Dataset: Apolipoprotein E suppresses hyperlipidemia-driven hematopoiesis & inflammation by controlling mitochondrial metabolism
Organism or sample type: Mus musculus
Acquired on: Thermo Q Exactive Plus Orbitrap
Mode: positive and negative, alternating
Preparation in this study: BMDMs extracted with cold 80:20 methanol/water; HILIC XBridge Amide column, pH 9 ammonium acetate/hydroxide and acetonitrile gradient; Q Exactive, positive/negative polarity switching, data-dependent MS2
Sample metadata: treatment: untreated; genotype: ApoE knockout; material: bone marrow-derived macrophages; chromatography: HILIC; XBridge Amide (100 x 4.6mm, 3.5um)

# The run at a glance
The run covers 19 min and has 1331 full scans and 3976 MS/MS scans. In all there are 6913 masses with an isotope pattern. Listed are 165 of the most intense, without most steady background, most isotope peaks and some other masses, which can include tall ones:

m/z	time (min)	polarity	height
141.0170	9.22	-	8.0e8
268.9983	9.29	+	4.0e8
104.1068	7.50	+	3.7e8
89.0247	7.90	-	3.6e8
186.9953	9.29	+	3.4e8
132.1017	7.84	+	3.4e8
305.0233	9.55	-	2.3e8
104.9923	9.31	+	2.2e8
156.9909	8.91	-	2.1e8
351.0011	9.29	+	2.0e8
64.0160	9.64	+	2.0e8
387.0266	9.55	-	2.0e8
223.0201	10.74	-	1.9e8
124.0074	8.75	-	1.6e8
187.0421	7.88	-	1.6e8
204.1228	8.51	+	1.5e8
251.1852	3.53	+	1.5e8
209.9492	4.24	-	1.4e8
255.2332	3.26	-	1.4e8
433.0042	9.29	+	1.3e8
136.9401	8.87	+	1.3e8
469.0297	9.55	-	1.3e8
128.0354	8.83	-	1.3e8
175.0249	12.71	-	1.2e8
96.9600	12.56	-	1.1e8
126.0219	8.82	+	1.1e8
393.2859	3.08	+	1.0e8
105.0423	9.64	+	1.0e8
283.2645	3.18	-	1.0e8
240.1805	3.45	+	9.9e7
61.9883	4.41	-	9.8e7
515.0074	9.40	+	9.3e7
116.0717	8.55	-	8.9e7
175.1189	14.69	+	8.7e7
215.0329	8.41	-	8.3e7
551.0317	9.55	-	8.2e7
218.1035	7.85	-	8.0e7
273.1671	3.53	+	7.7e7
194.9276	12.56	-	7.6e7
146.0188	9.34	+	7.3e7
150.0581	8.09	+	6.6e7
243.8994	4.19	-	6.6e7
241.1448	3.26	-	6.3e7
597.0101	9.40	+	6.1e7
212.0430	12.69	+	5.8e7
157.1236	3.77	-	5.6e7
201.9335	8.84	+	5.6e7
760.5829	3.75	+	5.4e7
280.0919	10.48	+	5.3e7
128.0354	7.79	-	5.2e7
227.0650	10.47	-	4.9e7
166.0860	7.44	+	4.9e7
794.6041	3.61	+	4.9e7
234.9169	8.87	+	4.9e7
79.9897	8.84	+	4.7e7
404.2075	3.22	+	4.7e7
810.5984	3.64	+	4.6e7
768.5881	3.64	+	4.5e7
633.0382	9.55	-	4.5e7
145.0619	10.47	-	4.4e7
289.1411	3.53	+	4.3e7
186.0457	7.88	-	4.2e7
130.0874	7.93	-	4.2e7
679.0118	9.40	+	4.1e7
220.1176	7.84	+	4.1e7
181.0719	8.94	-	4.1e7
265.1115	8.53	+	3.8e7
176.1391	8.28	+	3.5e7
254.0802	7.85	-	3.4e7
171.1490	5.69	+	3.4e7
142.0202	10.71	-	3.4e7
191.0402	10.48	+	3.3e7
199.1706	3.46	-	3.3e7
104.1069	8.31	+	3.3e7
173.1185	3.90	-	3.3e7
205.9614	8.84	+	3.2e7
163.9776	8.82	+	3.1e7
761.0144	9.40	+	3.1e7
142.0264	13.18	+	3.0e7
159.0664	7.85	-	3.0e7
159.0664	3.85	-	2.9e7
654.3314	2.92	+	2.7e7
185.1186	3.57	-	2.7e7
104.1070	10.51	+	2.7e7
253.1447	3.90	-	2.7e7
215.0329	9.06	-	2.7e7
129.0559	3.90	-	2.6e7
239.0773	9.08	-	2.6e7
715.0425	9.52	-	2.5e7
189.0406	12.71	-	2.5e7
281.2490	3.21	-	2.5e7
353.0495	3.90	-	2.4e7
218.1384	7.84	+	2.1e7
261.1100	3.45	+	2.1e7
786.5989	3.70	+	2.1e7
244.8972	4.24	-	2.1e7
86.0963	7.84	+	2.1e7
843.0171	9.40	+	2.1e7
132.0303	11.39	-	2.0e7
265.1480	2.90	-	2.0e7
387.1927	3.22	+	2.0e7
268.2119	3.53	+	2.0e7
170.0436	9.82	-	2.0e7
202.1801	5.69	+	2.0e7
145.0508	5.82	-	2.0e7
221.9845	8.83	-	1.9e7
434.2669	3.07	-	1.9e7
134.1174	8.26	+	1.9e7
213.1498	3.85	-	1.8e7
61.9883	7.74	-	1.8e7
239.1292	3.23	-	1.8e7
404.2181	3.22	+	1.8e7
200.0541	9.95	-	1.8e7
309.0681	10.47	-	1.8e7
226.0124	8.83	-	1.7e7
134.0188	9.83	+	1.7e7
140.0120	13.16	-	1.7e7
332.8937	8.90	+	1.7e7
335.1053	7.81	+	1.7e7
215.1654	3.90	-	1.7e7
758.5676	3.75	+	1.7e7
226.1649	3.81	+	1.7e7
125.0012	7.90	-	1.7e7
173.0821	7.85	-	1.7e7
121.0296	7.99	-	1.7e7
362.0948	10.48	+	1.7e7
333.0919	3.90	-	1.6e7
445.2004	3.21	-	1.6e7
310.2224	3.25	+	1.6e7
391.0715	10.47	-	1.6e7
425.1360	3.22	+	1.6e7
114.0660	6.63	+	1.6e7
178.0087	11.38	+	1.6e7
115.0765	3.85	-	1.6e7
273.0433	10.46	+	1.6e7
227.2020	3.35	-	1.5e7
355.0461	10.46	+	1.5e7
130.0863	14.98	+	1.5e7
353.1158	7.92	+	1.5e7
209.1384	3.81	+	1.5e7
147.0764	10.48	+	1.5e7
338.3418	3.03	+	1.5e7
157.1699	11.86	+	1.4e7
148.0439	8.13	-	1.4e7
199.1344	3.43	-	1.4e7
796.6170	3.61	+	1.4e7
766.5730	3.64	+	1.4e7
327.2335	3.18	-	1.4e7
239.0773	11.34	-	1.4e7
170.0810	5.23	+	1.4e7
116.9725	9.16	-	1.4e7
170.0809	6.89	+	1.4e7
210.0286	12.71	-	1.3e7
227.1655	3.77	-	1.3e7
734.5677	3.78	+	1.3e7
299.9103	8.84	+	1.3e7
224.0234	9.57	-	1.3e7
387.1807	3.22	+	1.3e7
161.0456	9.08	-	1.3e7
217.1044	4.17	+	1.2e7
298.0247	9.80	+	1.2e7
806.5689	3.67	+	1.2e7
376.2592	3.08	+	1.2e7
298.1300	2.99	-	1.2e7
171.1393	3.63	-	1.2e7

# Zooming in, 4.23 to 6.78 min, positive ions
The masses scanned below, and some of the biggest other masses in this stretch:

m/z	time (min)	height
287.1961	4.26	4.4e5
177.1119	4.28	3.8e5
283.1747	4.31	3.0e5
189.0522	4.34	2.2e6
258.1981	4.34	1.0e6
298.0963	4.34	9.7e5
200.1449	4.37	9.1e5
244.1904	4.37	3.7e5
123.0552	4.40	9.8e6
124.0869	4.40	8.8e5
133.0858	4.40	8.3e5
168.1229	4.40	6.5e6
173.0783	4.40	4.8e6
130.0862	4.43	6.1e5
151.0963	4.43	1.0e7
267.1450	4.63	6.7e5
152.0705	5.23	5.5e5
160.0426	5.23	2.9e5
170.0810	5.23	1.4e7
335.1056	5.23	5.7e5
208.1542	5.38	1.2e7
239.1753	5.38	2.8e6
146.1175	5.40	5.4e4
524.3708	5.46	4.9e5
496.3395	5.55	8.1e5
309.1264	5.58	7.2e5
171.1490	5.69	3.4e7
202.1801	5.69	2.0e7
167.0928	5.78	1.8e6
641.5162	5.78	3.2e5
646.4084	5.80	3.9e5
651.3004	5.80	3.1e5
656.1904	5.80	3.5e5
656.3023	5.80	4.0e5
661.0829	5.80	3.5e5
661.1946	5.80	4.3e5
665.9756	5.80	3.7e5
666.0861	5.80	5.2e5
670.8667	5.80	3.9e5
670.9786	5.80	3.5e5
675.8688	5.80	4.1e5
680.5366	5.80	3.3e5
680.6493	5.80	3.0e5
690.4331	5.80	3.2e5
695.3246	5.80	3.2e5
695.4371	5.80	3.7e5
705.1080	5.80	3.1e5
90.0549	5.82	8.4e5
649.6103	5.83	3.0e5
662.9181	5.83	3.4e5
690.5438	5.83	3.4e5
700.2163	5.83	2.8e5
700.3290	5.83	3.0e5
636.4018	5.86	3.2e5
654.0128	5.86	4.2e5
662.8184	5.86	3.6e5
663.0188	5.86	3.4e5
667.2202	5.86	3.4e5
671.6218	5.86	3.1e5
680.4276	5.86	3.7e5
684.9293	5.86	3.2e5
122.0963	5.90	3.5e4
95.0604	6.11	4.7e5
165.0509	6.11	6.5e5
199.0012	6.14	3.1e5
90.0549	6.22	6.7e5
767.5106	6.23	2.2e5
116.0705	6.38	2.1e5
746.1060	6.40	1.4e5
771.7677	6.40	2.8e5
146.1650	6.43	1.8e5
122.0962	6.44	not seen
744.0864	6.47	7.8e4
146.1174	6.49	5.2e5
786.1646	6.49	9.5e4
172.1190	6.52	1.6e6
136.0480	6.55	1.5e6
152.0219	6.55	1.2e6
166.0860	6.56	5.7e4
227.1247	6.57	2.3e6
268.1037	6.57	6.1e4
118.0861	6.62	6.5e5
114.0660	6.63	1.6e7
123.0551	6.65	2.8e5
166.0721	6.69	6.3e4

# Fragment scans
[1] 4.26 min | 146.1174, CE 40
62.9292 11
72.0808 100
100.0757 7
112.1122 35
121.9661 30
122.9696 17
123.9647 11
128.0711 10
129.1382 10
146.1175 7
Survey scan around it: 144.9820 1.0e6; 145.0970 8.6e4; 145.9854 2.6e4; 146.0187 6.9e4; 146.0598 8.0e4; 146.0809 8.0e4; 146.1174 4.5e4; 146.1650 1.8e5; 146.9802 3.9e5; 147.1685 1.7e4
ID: Best ion formula, uncertain: C7H16NO2+. This spectrum alone may not be enough to confirm it. The spectrum may be mixed.

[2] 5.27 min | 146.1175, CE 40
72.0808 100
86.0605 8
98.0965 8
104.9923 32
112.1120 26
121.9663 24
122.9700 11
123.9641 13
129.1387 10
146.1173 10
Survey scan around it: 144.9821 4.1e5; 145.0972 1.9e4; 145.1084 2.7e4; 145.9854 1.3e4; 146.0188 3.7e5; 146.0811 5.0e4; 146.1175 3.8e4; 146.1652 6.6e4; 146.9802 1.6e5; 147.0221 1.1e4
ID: Ion formula C7H16NO2+; adduct and structure open. The spectrum may be mixed.

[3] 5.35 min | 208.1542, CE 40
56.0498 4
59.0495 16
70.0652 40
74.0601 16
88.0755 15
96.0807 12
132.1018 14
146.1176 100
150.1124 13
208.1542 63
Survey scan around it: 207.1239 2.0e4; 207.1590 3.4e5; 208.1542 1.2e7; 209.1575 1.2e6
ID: Ion formula C9H22NO4+; adduct and structure open. Estimated probability 1.00.
Assigned peaks: 208.1542 C9H22NO4+ precursor; 150.1124 C6H16NO3+ loss of C3H6O; 146.1176 C7H16NO2+ loss of C2H6O2; 132.1018 C6H14NO2+ loss of C3H8O2; 96.0807 C6H10N+; 88.0755 C4H10NO+; 74.0601 C3H8NO+; 70.0652 C4H8N+; 59.0495 C3H7O+

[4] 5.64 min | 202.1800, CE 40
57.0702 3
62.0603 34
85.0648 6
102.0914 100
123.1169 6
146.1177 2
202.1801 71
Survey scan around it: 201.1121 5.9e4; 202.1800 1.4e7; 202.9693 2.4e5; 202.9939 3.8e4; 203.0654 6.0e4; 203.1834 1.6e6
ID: Putatively 4-Hydroxy-1-(2-hydroxyethyl)-2,2,6,6-tetramethylpiperidine (C11H23NO2, [M+H]+): CC1(C)CC(O)CC(C)(C)N1CCO No standard was run, so an isomer is possible.
Assigned peaks: 202.1801 C11H24NO2+ precursor; 146.1177 C7H16NO2+ loss of C4H8; 123.1169 C9H15+; 102.0914 C5H12NO+; 85.0648 C5H9O+; 62.0603 C2H8NO+

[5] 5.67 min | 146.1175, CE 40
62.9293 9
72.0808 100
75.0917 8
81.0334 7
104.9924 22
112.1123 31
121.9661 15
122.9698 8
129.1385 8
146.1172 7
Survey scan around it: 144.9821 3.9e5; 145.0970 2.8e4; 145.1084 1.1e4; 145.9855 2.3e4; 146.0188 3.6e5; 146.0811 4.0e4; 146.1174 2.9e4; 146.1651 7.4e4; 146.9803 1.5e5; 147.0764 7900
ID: This mass peaks at the same time as that of scan 3, which has this ion among its fragments, so it may be a piece broken off in the ion source. Without that clue: Ion formula C7H16NO2+; adduct and structure open. Estimated probability 0.99. Likely class: Carboxylic acids and derivatives.
Assigned peaks: 146.1172 C7H16NO2+ precursor; 72.0808 C4H10N+ loss of C3H6O2

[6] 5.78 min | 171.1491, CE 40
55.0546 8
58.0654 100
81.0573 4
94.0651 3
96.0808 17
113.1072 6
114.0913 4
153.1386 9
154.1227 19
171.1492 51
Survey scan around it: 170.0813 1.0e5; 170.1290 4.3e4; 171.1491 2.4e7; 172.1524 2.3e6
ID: Likely formula C9H18N2O ([M+H]+, ion C9H19N2O+). Estimated probability 0.98.
Assigned peaks: 171.1492 C9H19N2O+ precursor; 154.1227 C9H16NO+ loss of NH3; 153.1386 C9H17N2+ loss of H2O; 114.0913 C6H12NO+ loss of C3H7N; 113.1072 C6H13N2+ loss of C3H6O; 96.0808 C6H10N+ loss of C3H9NO; 58.0654 C3H8N+; 55.0546 C4H7+
Ranked candidates for C9H18N2O [M+H]+: 38% CC1(C)CC(=NO)CC(C)(C)N1; 62% none of these

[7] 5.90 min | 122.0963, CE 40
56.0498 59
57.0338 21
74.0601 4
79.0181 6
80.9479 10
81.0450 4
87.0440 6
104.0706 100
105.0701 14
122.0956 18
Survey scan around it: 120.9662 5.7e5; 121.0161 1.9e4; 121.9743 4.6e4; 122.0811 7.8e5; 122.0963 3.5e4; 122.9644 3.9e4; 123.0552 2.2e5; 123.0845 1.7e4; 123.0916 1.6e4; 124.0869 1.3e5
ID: Ion formula C8H12N+; adduct and structure open. The spectrum may be mixed.

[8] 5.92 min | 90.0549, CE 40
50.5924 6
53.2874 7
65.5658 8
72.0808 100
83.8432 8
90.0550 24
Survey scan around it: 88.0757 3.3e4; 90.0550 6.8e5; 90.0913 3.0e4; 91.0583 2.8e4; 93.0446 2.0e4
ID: Ion formula C3H8NO2+; adduct and structure open. This scan alone may not settle the call. Some main peaks are unassigned, so the spectrum may be mixed.

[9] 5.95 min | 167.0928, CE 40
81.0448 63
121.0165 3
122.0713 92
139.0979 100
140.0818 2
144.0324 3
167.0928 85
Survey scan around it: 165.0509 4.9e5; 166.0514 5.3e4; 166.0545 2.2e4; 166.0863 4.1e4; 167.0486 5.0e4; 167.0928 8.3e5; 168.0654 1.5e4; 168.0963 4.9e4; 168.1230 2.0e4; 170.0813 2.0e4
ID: Ion formula C7H11N4O+; adduct and structure open. Estimated probability 1.00.
Assigned peaks: 167.0928 C7H11N4O+ precursor; 139.0979 C6H11N4+ loss of CO; 122.0713 C6H8N3+ loss of CH3NO; 81.0448 C4H5N2+ loss of C3H6N2O

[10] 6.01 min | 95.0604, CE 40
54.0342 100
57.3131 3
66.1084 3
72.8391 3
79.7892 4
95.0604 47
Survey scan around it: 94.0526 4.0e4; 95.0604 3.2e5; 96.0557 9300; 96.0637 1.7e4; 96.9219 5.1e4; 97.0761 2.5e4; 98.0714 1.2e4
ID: Ion formula C5H7N2+; adduct and structure open. This scan alone may not settle the call. Estimated probability 0.96.
Assigned peaks: 95.0604 C5H7N2+ precursor; 54.0342 C3H4N+ loss of C2H3N

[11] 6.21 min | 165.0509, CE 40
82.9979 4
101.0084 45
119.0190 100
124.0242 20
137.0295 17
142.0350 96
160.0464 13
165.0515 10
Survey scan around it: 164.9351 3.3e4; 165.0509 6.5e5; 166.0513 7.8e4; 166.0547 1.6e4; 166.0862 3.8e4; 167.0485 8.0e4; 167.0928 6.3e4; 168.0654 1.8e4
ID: Probably not a sample metabolite as such: magnesium adduct ion, MgC6H9N2O2+. Estimated probability 0.94.

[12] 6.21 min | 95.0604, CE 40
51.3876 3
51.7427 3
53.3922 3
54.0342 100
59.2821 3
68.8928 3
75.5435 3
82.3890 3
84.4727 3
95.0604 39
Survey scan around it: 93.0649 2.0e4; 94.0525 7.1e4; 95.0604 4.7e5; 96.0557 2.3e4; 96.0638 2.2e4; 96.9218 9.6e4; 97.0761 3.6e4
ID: Ion formula C5H7N2+; adduct and structure open. This scan alone may not settle the call. Estimated probability 0.96.
Assigned peaks: 95.0604 C5H7N2+ precursor; 54.0342 C3H4N+ loss of C2H3N

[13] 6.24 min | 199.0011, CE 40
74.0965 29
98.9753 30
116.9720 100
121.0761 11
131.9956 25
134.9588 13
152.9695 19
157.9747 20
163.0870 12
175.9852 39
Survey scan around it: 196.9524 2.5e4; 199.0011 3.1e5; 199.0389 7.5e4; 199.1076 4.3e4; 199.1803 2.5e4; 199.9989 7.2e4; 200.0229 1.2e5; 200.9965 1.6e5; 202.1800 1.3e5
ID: Reads as inorganic or metal-containing ion. Estimated probability 0.80.

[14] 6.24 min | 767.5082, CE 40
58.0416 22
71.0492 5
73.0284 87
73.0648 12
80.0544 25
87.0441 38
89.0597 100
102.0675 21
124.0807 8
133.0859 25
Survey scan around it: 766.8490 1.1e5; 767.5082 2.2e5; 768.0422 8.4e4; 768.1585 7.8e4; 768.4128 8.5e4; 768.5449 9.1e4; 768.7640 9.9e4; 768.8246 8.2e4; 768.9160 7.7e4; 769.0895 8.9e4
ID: By mass alone: 133.0859 C6H13O3+, 89.0597 C4H9O2+, 87.0441 C4H7O2+, 73.0648 C4H9O+, 73.0284 C3H5O2+, 71.0492 C4H7O+. Possible markers: 133.0859 (polyethylene glycol unit), 89.0597 (polyethylene glycol unit). The spectrum may be mixed.

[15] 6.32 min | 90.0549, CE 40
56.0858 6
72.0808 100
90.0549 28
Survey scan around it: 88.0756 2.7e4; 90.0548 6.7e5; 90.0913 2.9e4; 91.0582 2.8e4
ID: Ion formula C3H8NO2+; adduct and structure open. This scan alone may not settle the call. Some main peaks are unassigned, so the spectrum may be mixed.

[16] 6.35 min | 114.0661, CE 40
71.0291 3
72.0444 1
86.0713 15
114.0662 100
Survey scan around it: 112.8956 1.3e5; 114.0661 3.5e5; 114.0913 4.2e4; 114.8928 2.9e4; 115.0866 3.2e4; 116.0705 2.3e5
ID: [M+H]+ of C4H7N3O; best candidate, uncertain: Creatinine, CN1CC(=O)NC1=N. Estimated probability 0.64.
Assigned peaks: 114.0662 C4H8N3O+ precursor; 86.0713 C3H8N3+ loss of CO; 72.0444 C3H6NO+ loss of CH2N2
Ranked candidates: 64% Creatinine, CN1CC(=O)NC1=N as [M+H]+; 3% Creatine, CN(CC(=O)O)C(=N)N as [M+H-H2O]+; 33% none of these

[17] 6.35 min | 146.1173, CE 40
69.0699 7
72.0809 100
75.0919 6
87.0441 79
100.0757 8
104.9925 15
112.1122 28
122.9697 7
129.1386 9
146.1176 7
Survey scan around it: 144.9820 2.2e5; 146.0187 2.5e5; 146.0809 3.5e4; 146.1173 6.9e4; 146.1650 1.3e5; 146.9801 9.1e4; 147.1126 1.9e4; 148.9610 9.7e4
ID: Ion formula C7H16NO2+; adduct and structure open. Estimated probability 1.00.
Assigned peaks: 146.1176 C7H16NO2+ precursor; 100.0757 C5H10NO+ loss of C2H6O; 87.0441 C4H7O2+ loss of C3H9N; 72.0809 C4H10N+ loss of C3H6O2; 69.0699 C5H9+ loss of C2H7NO2

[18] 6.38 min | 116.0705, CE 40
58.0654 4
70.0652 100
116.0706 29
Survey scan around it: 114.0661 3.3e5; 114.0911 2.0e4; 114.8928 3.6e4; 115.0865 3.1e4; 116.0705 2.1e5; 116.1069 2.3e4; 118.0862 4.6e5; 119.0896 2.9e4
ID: Likely formula C5H9NO2 ([M+H]+, ion C5H10NO2+). Estimated probability 0.71. Likely class: Carboxylic acids and derivatives.
Assigned peaks: 116.0706 C5H10NO2+ precursor; 70.0652 C4H8N+ loss of CH2O2
Ranked candidates for C5H9NO2 [M+H]+: 36% Proline, O=C(O)C1CCCN1; 64% none of these

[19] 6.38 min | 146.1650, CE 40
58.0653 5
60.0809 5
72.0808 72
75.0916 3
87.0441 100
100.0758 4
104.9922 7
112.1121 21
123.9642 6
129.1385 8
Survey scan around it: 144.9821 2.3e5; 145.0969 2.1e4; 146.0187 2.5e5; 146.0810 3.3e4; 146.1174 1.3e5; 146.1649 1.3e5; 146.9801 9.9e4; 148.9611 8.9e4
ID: Likely spermidine, NCCCCNCCCN (C7H19N3, [M+H]+). Some main peaks are unassigned, so the spectrum may be mixed. The spectrum may be mixed.

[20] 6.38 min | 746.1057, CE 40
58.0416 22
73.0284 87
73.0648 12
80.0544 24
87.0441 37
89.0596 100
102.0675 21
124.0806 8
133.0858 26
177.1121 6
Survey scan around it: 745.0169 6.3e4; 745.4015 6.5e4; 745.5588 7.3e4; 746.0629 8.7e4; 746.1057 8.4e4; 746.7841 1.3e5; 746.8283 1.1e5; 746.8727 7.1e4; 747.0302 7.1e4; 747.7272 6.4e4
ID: Tentative formulas, best first: C28H28NO23+, score 0.50. Under C28H28NO23+: assigned ions: 177.1121 C8H17O4+, 133.0858 C6H13O3+, 89.0596 C4H9O2+, 87.0441 C4H7O2+, 73.0648 C4H9O+, 73.0284 C3H5O2+. The spectrum may be mixed.

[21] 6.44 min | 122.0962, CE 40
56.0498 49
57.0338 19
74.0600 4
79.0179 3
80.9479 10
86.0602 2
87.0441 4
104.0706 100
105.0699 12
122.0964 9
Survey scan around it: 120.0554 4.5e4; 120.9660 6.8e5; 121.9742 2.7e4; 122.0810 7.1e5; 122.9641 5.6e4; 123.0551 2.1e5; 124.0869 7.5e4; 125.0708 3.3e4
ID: Ion formula C8H12N+; adduct and structure open.

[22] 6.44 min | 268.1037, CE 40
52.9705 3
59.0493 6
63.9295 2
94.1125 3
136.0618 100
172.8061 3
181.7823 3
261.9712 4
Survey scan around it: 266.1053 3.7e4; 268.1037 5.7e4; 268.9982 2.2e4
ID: Best ion formula, uncertain: C10H14N5O4+. Estimated probability 0.79.
Assigned peaks: 136.0618 C5H6N5+; 59.0493 C3H7O+
Ranked candidates for C10H13N5O4 [M+H]+: 12% 2-(hydroxymethyl)-5-(2-imino-1H-purin-9-yl)oxolane-3,4-diol, N=c1nc2c(c[nH]1)ncn2C1OC(CO)C(O)C1O; 5% Adenosine, Nc1ncnc2c1ncn2C1OC(CO)C(O)C1O; 83% none of these

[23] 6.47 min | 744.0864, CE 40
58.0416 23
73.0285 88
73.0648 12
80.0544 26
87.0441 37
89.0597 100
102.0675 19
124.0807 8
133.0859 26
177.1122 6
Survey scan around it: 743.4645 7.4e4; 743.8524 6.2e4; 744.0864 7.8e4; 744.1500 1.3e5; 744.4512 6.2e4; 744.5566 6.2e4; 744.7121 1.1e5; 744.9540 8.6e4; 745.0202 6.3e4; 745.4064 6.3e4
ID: By mass alone: 133.0859 C6H13O3+, 89.0597 C4H9O2+, 87.0441 C4H7O2+, 73.0648 C4H9O+, 73.0285 C3H5O2+. Possible markers: 133.0859 (polyethylene glycol unit), 89.0597 (polyethylene glycol unit). The spectrum may be mixed.

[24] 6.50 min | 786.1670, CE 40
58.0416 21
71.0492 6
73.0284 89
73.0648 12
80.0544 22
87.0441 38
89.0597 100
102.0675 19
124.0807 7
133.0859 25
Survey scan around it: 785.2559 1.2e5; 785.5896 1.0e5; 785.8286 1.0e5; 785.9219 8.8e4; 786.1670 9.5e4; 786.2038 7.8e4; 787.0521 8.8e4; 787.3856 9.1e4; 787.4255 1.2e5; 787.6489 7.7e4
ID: By mass alone: 133.0859 C6H13O3+, 89.0597 C4H9O2+, 87.0441 C4H7O2+, 73.0648 C4H9O+, 73.0284 C3H5O2+, 71.0492 C4H7O+. Possible markers: 133.0859 (polyethylene glycol unit), 89.0597 (polyethylene glycol unit). The spectrum may be mixed.

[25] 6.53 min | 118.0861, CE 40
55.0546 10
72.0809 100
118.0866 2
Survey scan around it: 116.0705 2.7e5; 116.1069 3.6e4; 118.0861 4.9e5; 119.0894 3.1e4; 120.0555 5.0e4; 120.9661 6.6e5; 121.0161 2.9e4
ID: Ion formula C5H12NO2+; adduct and structure open. Estimated probability 1.00.
Assigned peaks: 118.0866 C5H12NO2+ precursor; 72.0809 C4H10N+ loss of CH2O2; 55.0546 C4H7+ loss of CH5NO2

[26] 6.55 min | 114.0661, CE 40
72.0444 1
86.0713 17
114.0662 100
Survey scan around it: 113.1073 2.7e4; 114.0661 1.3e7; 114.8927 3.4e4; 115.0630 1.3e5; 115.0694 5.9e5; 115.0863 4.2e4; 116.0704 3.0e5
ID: [M+H]+ of C4H7N3O; a weak lead is Creatinine, CN1CC(=O)NC1=N or something close to it. Estimated probability 0.68.
Assigned peaks: 114.0662 C4H8N3O+ precursor; 86.0713 C3H8N3+ loss of CO; 72.0444 C3H6NO+ loss of CH2N2
Ranked candidates for C4H7N3O [M+H]+: 34% Creatinine, CN1CC(=O)NC1=N; 66% none of these

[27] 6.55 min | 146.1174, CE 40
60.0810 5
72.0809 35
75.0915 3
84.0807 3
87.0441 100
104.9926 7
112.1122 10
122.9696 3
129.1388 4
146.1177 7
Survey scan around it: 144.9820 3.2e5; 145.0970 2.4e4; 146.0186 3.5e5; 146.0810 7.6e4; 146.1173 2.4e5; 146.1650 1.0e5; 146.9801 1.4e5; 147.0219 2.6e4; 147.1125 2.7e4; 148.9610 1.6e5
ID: Ion formula C7H16NO2+; adduct and structure open. Estimated probability 1.00.
Assigned peaks: 146.1177 C7H16NO2+ precursor; 87.0441 C4H7O2+ loss of C3H9N; 72.0809 C4H10N+ loss of C3H6O2; 60.0810 C3H10N+ loss of C4H6O2

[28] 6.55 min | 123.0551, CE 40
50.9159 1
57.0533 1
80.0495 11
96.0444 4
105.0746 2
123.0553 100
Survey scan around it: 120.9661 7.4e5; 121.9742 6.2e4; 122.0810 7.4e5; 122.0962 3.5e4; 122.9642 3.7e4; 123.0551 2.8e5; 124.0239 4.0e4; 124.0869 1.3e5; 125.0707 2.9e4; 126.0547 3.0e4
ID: [M+H]+ of C6H6N2O; a weak lead is Nicotinamide, NC(=O)c1cccnc1 or something close to it. Estimated probability 0.53. Likely class: Pyridines and derivatives.
Assigned peaks: 123.0553 C6H7N2O+ precursor; 96.0444 C5H6NO+ loss of HCN; 80.0495 C5H6N+ loss of HNCO
Ranked candidates for C6H6N2O [M+H]+: 45% Nicotinamide, NC(=O)c1cccnc1; 3% Isonicotinamide, NC(=O)c1ccncc1; 52% none of these

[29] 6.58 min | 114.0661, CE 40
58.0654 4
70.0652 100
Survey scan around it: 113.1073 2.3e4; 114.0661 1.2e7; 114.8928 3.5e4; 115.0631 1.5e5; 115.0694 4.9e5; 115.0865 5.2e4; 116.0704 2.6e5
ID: Likely formula C4H7N3O ([M+H]+, ion C4H8N3O+).

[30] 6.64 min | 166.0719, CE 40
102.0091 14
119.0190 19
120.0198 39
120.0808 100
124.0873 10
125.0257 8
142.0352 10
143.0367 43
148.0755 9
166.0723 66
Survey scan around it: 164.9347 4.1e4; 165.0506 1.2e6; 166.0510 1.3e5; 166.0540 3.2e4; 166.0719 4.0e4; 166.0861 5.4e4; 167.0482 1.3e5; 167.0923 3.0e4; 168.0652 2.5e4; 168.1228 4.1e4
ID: By mass alone: 120.0808 C8H10N+. Possible markers: 120.0808 (phenylalanine immonium). The spectrum may be mixed.

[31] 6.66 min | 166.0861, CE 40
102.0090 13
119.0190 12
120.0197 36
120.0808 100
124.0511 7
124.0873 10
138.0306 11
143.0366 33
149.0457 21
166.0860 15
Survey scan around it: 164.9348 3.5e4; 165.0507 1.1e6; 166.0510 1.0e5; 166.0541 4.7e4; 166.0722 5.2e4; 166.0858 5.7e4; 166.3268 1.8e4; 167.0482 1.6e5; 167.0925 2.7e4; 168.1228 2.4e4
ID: Mass differences fit CH2O2 to 120.0808. By mass alone: 124.0873 C6H10N3+, 124.0511 C5H6N3O+, 120.0808 C8H10N+. Possible markers: 120.0808 (phenylalanine immonium). The spectrum may be mixed.

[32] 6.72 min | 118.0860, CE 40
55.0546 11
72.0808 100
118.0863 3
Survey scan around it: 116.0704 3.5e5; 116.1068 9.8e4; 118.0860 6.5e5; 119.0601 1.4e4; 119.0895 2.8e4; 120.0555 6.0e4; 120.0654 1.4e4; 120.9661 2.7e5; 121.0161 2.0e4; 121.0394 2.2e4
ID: Ion formula C5H12NO2+; adduct and structure open. Estimated probability 1.00. Likely class: Carboxylic acids and derivatives.
Assigned peaks: 118.0863 C5H12NO2+ precursor; 72.0808 C4H10N+ loss of CH2O2; 55.0546 C4H7+ loss of CH5NO2

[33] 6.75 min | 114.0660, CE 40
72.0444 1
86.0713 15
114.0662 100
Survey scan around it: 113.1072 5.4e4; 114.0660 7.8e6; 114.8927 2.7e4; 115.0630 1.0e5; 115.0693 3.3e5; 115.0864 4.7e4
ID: [M+H]+ of C4H7N3O; a weak lead is Creatinine, CN1CC(=O)NC1=N or something close to it. Estimated probability 0.68.
Assigned peaks: 114.0662 C4H8N3O+ precursor; 86.0713 C3H8N3+ loss of CO; 72.0444 C3H6NO+ loss of CH2N2
Ranked candidates for C4H7N3O [M+H]+: 34% Creatinine, CN1CC(=O)NC1=N; 66% none of these

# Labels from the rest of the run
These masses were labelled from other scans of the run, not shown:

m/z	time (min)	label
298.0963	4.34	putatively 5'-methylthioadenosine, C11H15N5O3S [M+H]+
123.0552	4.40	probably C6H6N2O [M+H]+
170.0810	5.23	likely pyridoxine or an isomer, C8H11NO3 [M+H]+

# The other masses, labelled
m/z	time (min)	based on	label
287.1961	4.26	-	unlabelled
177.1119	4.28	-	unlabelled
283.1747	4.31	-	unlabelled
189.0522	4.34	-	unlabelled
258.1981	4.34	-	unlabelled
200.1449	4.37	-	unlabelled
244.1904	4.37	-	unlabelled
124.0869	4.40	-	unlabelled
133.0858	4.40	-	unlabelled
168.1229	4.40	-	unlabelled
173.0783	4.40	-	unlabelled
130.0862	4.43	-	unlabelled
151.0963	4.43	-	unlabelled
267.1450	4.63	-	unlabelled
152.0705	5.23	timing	probably [M+H-H2O]+ of the molecule that gives 170.0810 (likely pyridoxine or an isomer)
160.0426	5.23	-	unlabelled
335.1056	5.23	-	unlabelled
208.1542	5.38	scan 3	C9H22NO4+
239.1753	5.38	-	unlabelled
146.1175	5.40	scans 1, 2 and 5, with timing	C7H16NO2+, probably an in-source fragment of the molecule that gives 208.1542 (C9H22NO4+)
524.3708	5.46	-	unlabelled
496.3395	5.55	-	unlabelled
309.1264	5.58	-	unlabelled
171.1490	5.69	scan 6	probably C9H18N2O [M+H]+
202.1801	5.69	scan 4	putatively 4-Hydroxy-1-(2-hydroxyethyl)-2,2,6,6-tetramethylpiperidine, C11H23NO2 [M+H]+, usually a lab contaminant
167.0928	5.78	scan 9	C7H11N4O+
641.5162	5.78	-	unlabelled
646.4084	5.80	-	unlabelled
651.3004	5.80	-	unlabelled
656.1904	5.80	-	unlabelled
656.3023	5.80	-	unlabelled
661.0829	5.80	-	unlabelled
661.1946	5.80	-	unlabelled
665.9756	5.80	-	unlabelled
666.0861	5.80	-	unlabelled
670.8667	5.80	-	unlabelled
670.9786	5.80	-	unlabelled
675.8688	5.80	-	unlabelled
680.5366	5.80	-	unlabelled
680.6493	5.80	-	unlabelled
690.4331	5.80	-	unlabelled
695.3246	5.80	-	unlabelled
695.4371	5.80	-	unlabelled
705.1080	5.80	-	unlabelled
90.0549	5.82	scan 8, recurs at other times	probably C3H8NO2+ (the spectrum may be mixed) (perhaps background, or a peak's tail)
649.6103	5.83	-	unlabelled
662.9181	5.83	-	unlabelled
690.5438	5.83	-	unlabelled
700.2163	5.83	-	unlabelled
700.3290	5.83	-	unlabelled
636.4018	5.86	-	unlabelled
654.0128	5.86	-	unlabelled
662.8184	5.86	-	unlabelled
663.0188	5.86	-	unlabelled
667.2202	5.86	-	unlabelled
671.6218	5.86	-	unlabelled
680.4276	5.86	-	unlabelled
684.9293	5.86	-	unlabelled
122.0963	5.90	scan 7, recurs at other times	probably C8H12N+ (the spectrum may be mixed) (perhaps background, or a peak's tail)
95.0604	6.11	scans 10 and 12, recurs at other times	probably C5H7N2+ (perhaps background, or a peak's tail)
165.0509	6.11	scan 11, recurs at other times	probably a magnesium adduct ion (perhaps background, or a peak's tail)
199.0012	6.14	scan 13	probably an inorganic or metal-containing ion
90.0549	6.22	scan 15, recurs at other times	probably C3H8NO2+ (the spectrum may be mixed) (perhaps background, or a peak's tail)
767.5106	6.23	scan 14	unlabelled
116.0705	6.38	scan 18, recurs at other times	probably C5H9NO2 [M+H]+ (perhaps background, or a peak's tail)
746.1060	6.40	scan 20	unlabelled
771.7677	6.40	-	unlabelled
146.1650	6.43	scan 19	likely spermidine, C7H19N3 [M+H]+ (the spectrum may be mixed)
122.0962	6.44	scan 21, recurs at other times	probably C8H12N+ (not in the survey scan, so doubtful) (perhaps background, or a peak's tail)
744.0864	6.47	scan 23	unlabelled
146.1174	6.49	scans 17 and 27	C7H16NO2+
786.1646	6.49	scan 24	unlabelled
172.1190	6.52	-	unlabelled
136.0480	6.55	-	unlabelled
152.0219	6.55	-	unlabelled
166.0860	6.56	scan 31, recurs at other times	unlabelled (perhaps background, or a peak's tail)
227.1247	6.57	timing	probably [2M+H]+ of the molecule that gives 114.0660 (tentatively Creatinine)
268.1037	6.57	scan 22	tentatively C10H14N5O4+
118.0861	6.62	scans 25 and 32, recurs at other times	C5H12NO2+ (perhaps background, or a peak's tail)
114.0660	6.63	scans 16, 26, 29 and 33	tentatively Creatinine, C4H7N3O [M+H]+
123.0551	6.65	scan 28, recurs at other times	tentatively Nicotinamide or an isomer, C6H6N2O [M+H]+ (perhaps background, or a peak's tail)
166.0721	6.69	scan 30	unlabelled

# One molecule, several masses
- At 5.23 min, 2 masses probably come from one molecule, likely pyridoxine or an isomer (C8H11NO3): 170.0810 [M+H]+ and 152.0705 [M+H-H2O]+.
- At 6.63 min, 2 masses probably come from one molecule, tentatively Creatinine (C4H7N3O): 114.0660 [M+H]+ and 227.1247 [2M+H]+.